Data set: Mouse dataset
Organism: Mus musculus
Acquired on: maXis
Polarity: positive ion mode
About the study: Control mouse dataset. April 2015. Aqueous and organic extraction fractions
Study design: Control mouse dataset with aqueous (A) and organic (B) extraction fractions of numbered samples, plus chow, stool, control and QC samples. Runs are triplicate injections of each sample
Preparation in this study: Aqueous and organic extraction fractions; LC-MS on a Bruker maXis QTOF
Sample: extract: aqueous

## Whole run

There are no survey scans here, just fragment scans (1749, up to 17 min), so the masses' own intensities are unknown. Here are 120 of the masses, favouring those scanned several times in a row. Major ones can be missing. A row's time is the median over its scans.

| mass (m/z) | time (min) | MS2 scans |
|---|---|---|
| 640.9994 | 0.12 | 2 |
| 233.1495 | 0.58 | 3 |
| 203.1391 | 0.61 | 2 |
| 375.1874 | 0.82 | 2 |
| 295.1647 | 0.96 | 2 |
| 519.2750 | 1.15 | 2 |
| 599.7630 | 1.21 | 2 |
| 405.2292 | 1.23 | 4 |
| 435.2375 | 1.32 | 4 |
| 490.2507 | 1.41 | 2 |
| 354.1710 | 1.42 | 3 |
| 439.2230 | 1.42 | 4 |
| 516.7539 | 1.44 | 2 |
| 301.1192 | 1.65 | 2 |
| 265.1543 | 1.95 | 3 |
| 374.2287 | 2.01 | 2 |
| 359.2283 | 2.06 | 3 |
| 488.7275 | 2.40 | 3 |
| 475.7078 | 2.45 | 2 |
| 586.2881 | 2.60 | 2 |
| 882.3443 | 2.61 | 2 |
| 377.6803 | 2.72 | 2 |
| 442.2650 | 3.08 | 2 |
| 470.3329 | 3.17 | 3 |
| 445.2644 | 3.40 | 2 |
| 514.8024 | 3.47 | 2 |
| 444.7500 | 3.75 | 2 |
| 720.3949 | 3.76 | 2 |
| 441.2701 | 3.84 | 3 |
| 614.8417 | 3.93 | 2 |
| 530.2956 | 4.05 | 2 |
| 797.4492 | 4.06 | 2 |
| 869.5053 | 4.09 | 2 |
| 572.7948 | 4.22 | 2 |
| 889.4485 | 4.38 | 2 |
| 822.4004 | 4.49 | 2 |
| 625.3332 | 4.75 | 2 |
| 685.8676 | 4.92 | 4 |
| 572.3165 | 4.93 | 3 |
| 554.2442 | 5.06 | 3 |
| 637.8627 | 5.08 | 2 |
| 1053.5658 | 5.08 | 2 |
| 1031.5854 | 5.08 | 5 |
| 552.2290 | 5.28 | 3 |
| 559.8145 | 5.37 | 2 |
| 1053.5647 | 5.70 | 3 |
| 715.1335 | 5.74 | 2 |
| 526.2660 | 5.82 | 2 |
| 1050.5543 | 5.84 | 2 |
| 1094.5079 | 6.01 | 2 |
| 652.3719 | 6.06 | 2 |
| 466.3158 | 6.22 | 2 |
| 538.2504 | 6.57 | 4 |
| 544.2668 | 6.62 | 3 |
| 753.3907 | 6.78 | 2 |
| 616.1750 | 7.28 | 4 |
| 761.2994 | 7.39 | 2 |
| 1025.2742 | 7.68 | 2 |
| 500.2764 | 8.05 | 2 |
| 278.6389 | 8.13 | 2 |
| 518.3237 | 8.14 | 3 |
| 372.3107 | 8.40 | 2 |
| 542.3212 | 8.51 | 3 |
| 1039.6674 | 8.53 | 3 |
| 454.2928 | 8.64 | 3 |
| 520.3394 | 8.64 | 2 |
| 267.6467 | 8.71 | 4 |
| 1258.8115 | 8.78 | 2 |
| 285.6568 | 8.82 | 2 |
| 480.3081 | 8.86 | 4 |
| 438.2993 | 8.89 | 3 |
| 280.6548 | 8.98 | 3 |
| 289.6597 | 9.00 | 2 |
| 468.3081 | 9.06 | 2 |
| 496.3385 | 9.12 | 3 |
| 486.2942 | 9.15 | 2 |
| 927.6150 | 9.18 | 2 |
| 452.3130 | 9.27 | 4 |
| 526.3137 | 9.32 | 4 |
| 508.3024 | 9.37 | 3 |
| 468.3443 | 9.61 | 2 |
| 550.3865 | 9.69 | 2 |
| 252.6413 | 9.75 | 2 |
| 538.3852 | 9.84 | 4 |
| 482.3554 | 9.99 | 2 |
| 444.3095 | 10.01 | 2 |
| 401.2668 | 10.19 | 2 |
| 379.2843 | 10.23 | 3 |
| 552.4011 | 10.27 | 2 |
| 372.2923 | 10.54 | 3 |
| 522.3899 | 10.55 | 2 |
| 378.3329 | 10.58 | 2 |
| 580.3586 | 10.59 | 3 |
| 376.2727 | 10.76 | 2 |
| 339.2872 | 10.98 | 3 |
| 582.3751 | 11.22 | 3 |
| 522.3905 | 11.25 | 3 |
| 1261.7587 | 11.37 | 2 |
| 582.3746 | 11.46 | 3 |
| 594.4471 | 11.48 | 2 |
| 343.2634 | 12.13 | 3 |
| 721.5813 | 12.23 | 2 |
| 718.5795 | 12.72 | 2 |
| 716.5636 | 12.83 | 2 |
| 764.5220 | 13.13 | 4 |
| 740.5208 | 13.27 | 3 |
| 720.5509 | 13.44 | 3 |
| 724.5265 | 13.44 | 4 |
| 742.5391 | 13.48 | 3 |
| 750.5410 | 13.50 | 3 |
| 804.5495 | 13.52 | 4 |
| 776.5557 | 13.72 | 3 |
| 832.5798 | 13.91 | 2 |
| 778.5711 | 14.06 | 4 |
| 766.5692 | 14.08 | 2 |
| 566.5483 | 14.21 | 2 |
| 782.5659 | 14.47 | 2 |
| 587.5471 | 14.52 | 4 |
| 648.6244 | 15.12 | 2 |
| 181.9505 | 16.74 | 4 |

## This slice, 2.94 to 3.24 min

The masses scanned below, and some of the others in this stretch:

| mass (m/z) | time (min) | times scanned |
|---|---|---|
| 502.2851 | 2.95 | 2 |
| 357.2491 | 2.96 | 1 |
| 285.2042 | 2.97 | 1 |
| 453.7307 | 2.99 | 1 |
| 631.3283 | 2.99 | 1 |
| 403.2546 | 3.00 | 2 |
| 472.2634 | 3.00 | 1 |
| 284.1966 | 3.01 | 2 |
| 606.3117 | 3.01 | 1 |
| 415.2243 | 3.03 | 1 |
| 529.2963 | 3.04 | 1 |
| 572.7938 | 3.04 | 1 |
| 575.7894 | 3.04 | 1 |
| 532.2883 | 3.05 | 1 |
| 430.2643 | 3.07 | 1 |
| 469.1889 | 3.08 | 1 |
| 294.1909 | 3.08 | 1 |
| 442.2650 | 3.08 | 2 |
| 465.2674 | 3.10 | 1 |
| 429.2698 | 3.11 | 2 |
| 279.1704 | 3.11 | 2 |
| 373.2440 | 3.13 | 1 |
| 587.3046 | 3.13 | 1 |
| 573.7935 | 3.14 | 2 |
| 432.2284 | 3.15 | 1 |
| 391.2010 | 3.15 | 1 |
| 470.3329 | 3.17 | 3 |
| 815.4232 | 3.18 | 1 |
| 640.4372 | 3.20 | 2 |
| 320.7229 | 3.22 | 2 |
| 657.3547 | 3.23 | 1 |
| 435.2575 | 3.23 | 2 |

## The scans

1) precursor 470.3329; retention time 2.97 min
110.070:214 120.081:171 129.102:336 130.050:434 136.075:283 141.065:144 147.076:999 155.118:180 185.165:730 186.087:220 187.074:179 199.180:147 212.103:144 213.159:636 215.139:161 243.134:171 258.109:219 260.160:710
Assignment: Low-mass fragments fit 141.065 C6H9N2O2+, 130.050 C5H8NO3+, 110.070 C5H8N3+. Often a marker: 110.070 (histidine immonium); isomers are possible.

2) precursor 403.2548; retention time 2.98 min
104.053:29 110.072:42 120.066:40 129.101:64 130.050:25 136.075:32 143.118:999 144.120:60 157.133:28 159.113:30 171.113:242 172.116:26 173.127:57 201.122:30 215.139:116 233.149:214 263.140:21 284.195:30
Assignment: Likely formula C18H34N4O6 ([M+H]+, ion C18H35N4O6+). A better scan would help confirm this.

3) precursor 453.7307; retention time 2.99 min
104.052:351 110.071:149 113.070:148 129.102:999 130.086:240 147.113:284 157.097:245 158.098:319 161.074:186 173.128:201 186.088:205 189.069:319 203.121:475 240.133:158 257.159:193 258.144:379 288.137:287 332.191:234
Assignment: Low-mass fragments fit 130.086 C6H12NO2+, 113.070 C5H9N2O+.

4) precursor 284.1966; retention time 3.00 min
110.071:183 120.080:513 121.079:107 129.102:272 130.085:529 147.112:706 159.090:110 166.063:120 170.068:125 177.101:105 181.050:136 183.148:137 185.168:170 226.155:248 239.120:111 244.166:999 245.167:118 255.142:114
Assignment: Low-mass fragments fit 147.112 C6H15N2O2+, 110.071 C5H8N3+. Often a marker: 110.071 (histidine immonium); isomers are possible.

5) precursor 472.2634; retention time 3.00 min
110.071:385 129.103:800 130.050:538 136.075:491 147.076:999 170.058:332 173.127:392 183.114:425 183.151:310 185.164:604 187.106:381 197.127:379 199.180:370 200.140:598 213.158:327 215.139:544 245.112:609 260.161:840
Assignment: Low-mass fragments fit 147.076 C5H11N2O3+, 130.050 C5H8NO3+.

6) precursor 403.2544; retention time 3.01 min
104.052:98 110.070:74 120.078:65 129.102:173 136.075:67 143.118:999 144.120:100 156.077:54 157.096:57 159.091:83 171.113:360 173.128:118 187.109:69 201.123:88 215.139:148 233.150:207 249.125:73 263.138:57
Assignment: Likely formula C18H34N4O6 ([M+H]+, ion C18H35N4O6+). A better scan would help confirm this.

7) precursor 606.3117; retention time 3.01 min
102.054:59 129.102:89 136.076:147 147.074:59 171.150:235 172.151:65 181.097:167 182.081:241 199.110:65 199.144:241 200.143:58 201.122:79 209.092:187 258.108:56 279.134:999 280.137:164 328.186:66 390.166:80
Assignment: Likely formula C29H43N5O9 ([M+H]+, ion C29H44N5O9+).
Structure candidates for C29H43N5O9 [M+H]+, most likely first:
17% CC(C)C(N)C(=O)NC(C(=O)NC(CCC(=O)O)C(=O)N1CCCC1C(=O)NC(Cc1ccc(O)cc1)C(=O)O)C(C)C (in silico)
4% CC(C)CC(NC(=O)C(C)(C)N)C(=O)NC(CCC(=O)O)C(=O)N1CCCC1C(=O)NC(Cc1ccc(O)cc1)C(=O)O (in silico)
79% none of these

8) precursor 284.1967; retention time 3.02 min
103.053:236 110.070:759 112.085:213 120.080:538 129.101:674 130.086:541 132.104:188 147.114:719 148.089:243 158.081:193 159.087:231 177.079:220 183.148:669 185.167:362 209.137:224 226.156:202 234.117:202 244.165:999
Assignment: Low-mass fragments fit 130.086 C6H12NO2+, 110.070 C5H8N3+. Often a marker: 110.070 (histidine immonium); isomers are possible. Ranked ion formulas (unconfirmed): C14H26N3O3+, score 0.21.

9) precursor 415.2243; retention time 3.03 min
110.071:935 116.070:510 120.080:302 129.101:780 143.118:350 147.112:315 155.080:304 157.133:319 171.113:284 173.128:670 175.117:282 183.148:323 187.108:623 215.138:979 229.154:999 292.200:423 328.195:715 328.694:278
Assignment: Low-mass fragments fit 147.112 C6H15N2O2+, 143.118 C7H15N2O+, 116.070 C5H10NO2+.

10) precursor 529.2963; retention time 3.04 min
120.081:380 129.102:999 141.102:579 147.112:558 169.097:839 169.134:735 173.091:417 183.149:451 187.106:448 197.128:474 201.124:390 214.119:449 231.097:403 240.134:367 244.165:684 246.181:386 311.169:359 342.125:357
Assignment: Low-mass fragments fit 173.091 C7H13N2O3+, 169.134 C9H17N2O+, 147.112 C6H15N2O2+.

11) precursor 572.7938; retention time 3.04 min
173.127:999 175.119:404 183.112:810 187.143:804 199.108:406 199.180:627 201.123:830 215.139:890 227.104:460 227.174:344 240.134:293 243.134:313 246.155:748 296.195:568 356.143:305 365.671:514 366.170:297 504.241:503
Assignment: No annotation.

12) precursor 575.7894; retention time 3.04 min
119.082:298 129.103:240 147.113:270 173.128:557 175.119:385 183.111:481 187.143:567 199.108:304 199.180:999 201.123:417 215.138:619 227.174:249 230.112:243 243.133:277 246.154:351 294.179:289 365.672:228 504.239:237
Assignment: Unassigned.

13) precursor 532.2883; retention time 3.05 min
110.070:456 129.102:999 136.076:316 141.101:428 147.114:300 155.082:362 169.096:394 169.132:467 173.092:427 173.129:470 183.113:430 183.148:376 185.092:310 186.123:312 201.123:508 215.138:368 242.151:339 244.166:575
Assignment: Low-mass fragments fit 136.076 C8H10NO+. Often a marker: 136.076 (tyrosine immonium); isomers are possible.

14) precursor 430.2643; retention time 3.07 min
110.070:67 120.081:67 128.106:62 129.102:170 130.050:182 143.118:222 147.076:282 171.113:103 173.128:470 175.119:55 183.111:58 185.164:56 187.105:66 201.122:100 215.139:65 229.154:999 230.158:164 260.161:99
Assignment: Low-mass fragments fit 143.118 C7H15N2O+, 130.050 C5H8NO3+.

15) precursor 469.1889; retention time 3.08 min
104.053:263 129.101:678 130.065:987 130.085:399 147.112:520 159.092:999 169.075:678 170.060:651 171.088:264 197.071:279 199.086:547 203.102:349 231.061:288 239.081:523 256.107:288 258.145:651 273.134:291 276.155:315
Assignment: Low-mass fragments fit 147.112 C6H15N2O2+, 130.065 C9H8N+. Often a marker: 130.065 (indole methylene); isomers are possible. Ranked ion formulas (unconfirmed): C24H29N4O4S+, score 0.48; C20H29N4O9+, score 0.10.

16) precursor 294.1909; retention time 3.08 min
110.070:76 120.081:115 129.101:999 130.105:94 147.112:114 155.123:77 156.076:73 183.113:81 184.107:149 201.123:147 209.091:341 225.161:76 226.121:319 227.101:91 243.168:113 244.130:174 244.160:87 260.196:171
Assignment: Low-mass fragments fit 147.112 C6H15N2O2+. Ranked ion formulas (unconfirmed): C14H24N5O2+, score 0.09.

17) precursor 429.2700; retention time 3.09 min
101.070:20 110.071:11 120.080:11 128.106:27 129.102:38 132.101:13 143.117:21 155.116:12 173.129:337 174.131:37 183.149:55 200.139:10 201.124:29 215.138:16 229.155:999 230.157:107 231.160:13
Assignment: Likely formula C20H36N4O6 ([M+H]+, ion C20H37N4O6+).
Structure candidates for C20H36N4O6 [M+H]+, most likely first:
7% CCC(C)C(NC(=O)C1CCCN1C(=O)C(NC(=O)C(N)C(C)O)C(C)C)C(=O)O (in silico)
6% CC(C)CC(NC(=O)C1CCCN1C(=O)C(NC(=O)C(N)C(C)O)C(C)C)C(=O)O (in silico)
87% none of these

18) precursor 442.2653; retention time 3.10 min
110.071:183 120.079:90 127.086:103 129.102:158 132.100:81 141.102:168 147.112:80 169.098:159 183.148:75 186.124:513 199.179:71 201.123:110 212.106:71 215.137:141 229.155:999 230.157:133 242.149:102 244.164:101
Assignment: Likely formula C20H35N5O6 ([M+H]+, ion C20H36N5O6+).
Structure candidates for C20H35N5O6 [M+H]+, most likely first:
11% CCC(C)C(NC(=O)C1CCCN1C(=O)C(NC(=O)C(N)CC(N)=O)C(C)C)C(=O)O (in silico)
7% CC(C)CC(NC(=O)C1CCCN1C(=O)C(NC(=O)C(N)CC(N)=O)C(C)C)C(=O)O (in silico)
82% none of these

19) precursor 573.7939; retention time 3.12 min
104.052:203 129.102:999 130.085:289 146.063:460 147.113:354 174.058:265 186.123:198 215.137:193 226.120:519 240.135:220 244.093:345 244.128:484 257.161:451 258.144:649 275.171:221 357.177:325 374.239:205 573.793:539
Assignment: Not annotated.

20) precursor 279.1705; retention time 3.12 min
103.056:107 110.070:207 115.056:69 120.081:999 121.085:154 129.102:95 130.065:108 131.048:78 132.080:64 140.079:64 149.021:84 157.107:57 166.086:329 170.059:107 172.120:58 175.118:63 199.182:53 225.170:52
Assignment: Likely formula C15H22N2O3 ([M+H]+, ion C15H23N2O3+). Likely class: Carboxylic acids and derivatives.

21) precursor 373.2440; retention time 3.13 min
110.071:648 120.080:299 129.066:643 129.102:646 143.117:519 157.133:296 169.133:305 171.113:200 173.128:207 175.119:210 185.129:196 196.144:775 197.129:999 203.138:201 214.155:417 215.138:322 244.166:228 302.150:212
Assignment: Low-mass fragments fit 169.133 C9H17N2O+. Ranked ion formulas (unconfirmed): C17H33N4O5+, score 0.77. If right, neutral C17H32N4O5, [M+H]+.

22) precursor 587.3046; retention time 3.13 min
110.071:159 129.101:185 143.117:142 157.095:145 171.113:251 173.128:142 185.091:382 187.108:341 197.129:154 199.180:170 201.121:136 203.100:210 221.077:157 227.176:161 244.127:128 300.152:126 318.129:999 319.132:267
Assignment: Likely formula C25H42N6O10 ([M+H]+, ion C25H43N6O10+). A better scan would help confirm this.

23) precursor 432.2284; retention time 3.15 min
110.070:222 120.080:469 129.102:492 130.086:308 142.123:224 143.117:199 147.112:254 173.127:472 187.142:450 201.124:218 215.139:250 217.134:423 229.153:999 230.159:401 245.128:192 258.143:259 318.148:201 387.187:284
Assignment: Low-mass fragments fit 147.112 C6H15N2O2+, 142.123 C8H16NO+.

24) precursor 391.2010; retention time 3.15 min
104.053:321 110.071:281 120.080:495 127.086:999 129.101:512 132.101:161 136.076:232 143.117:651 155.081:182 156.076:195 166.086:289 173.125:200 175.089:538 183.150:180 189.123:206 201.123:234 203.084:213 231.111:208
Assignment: Low-mass fragments fit 110.071 C5H8N3+. Often a marker: 110.071 (histidine immonium); isomers are possible.

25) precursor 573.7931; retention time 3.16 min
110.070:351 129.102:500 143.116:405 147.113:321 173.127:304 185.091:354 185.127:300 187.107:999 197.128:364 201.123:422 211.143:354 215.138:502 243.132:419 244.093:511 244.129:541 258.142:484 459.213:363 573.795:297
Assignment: Low-mass fragments fit 110.070 C5H8N3+. Often a marker: 110.070 (histidine immonium); isomers are possible.

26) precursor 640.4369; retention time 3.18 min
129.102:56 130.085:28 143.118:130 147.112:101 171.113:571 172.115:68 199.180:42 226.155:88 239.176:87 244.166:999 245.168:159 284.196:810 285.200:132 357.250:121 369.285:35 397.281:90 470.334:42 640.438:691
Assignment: Likely formula C31H57N7O7 ([M+H]+, ion C31H58N7O7+).

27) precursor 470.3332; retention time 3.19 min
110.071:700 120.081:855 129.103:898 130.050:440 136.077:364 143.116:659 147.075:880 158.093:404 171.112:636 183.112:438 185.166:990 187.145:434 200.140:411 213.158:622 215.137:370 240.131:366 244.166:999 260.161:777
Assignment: Low-mass fragments fit 147.075 C5H11N2O3+, 130.050 C5H8NO3+.

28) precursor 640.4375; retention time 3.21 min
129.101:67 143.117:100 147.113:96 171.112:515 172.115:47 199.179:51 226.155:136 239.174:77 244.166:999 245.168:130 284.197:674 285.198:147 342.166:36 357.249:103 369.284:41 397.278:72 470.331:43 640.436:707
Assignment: Likely formula C31H57N7O7 ([M+H]+, ion C31H58N7O7+).

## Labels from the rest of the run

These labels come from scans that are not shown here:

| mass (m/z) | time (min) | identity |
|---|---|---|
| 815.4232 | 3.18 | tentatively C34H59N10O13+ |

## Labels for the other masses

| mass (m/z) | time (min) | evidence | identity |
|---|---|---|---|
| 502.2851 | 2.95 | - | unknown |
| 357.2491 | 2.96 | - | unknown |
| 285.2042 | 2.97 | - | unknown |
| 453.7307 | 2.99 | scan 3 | unknown |
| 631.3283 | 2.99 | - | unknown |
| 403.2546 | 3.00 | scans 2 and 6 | probably C18H34N4O6 [M+H]+ |
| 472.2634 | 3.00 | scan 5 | unknown |
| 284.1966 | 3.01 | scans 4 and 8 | unknown |
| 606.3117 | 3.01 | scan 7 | probably C29H43N5O9 [M+H]+ |
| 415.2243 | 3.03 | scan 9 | unknown |
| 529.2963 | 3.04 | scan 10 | unknown |
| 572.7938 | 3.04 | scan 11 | unknown |
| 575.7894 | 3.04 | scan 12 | unknown |
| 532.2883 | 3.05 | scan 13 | unknown |
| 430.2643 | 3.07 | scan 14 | unknown |
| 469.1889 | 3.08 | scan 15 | unknown |
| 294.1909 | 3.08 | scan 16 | unknown |
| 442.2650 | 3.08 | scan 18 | probably C20H35N5O6 [M+H]+ |
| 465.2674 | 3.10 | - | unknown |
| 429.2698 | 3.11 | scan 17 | probably C20H36N4O6 [M+H]+ |
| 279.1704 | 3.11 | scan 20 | probably C15H22N2O3 [M+H]+ |
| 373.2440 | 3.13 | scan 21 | unknown |
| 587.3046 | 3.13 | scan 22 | probably C25H42N6O10 [M+H]+ |
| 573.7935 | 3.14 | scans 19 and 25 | unknown |
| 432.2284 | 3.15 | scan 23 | unknown |
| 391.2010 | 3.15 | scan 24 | unknown |
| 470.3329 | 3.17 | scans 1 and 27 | unknown |
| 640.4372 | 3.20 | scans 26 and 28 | probably C31H57N7O7 [M+H]+ |
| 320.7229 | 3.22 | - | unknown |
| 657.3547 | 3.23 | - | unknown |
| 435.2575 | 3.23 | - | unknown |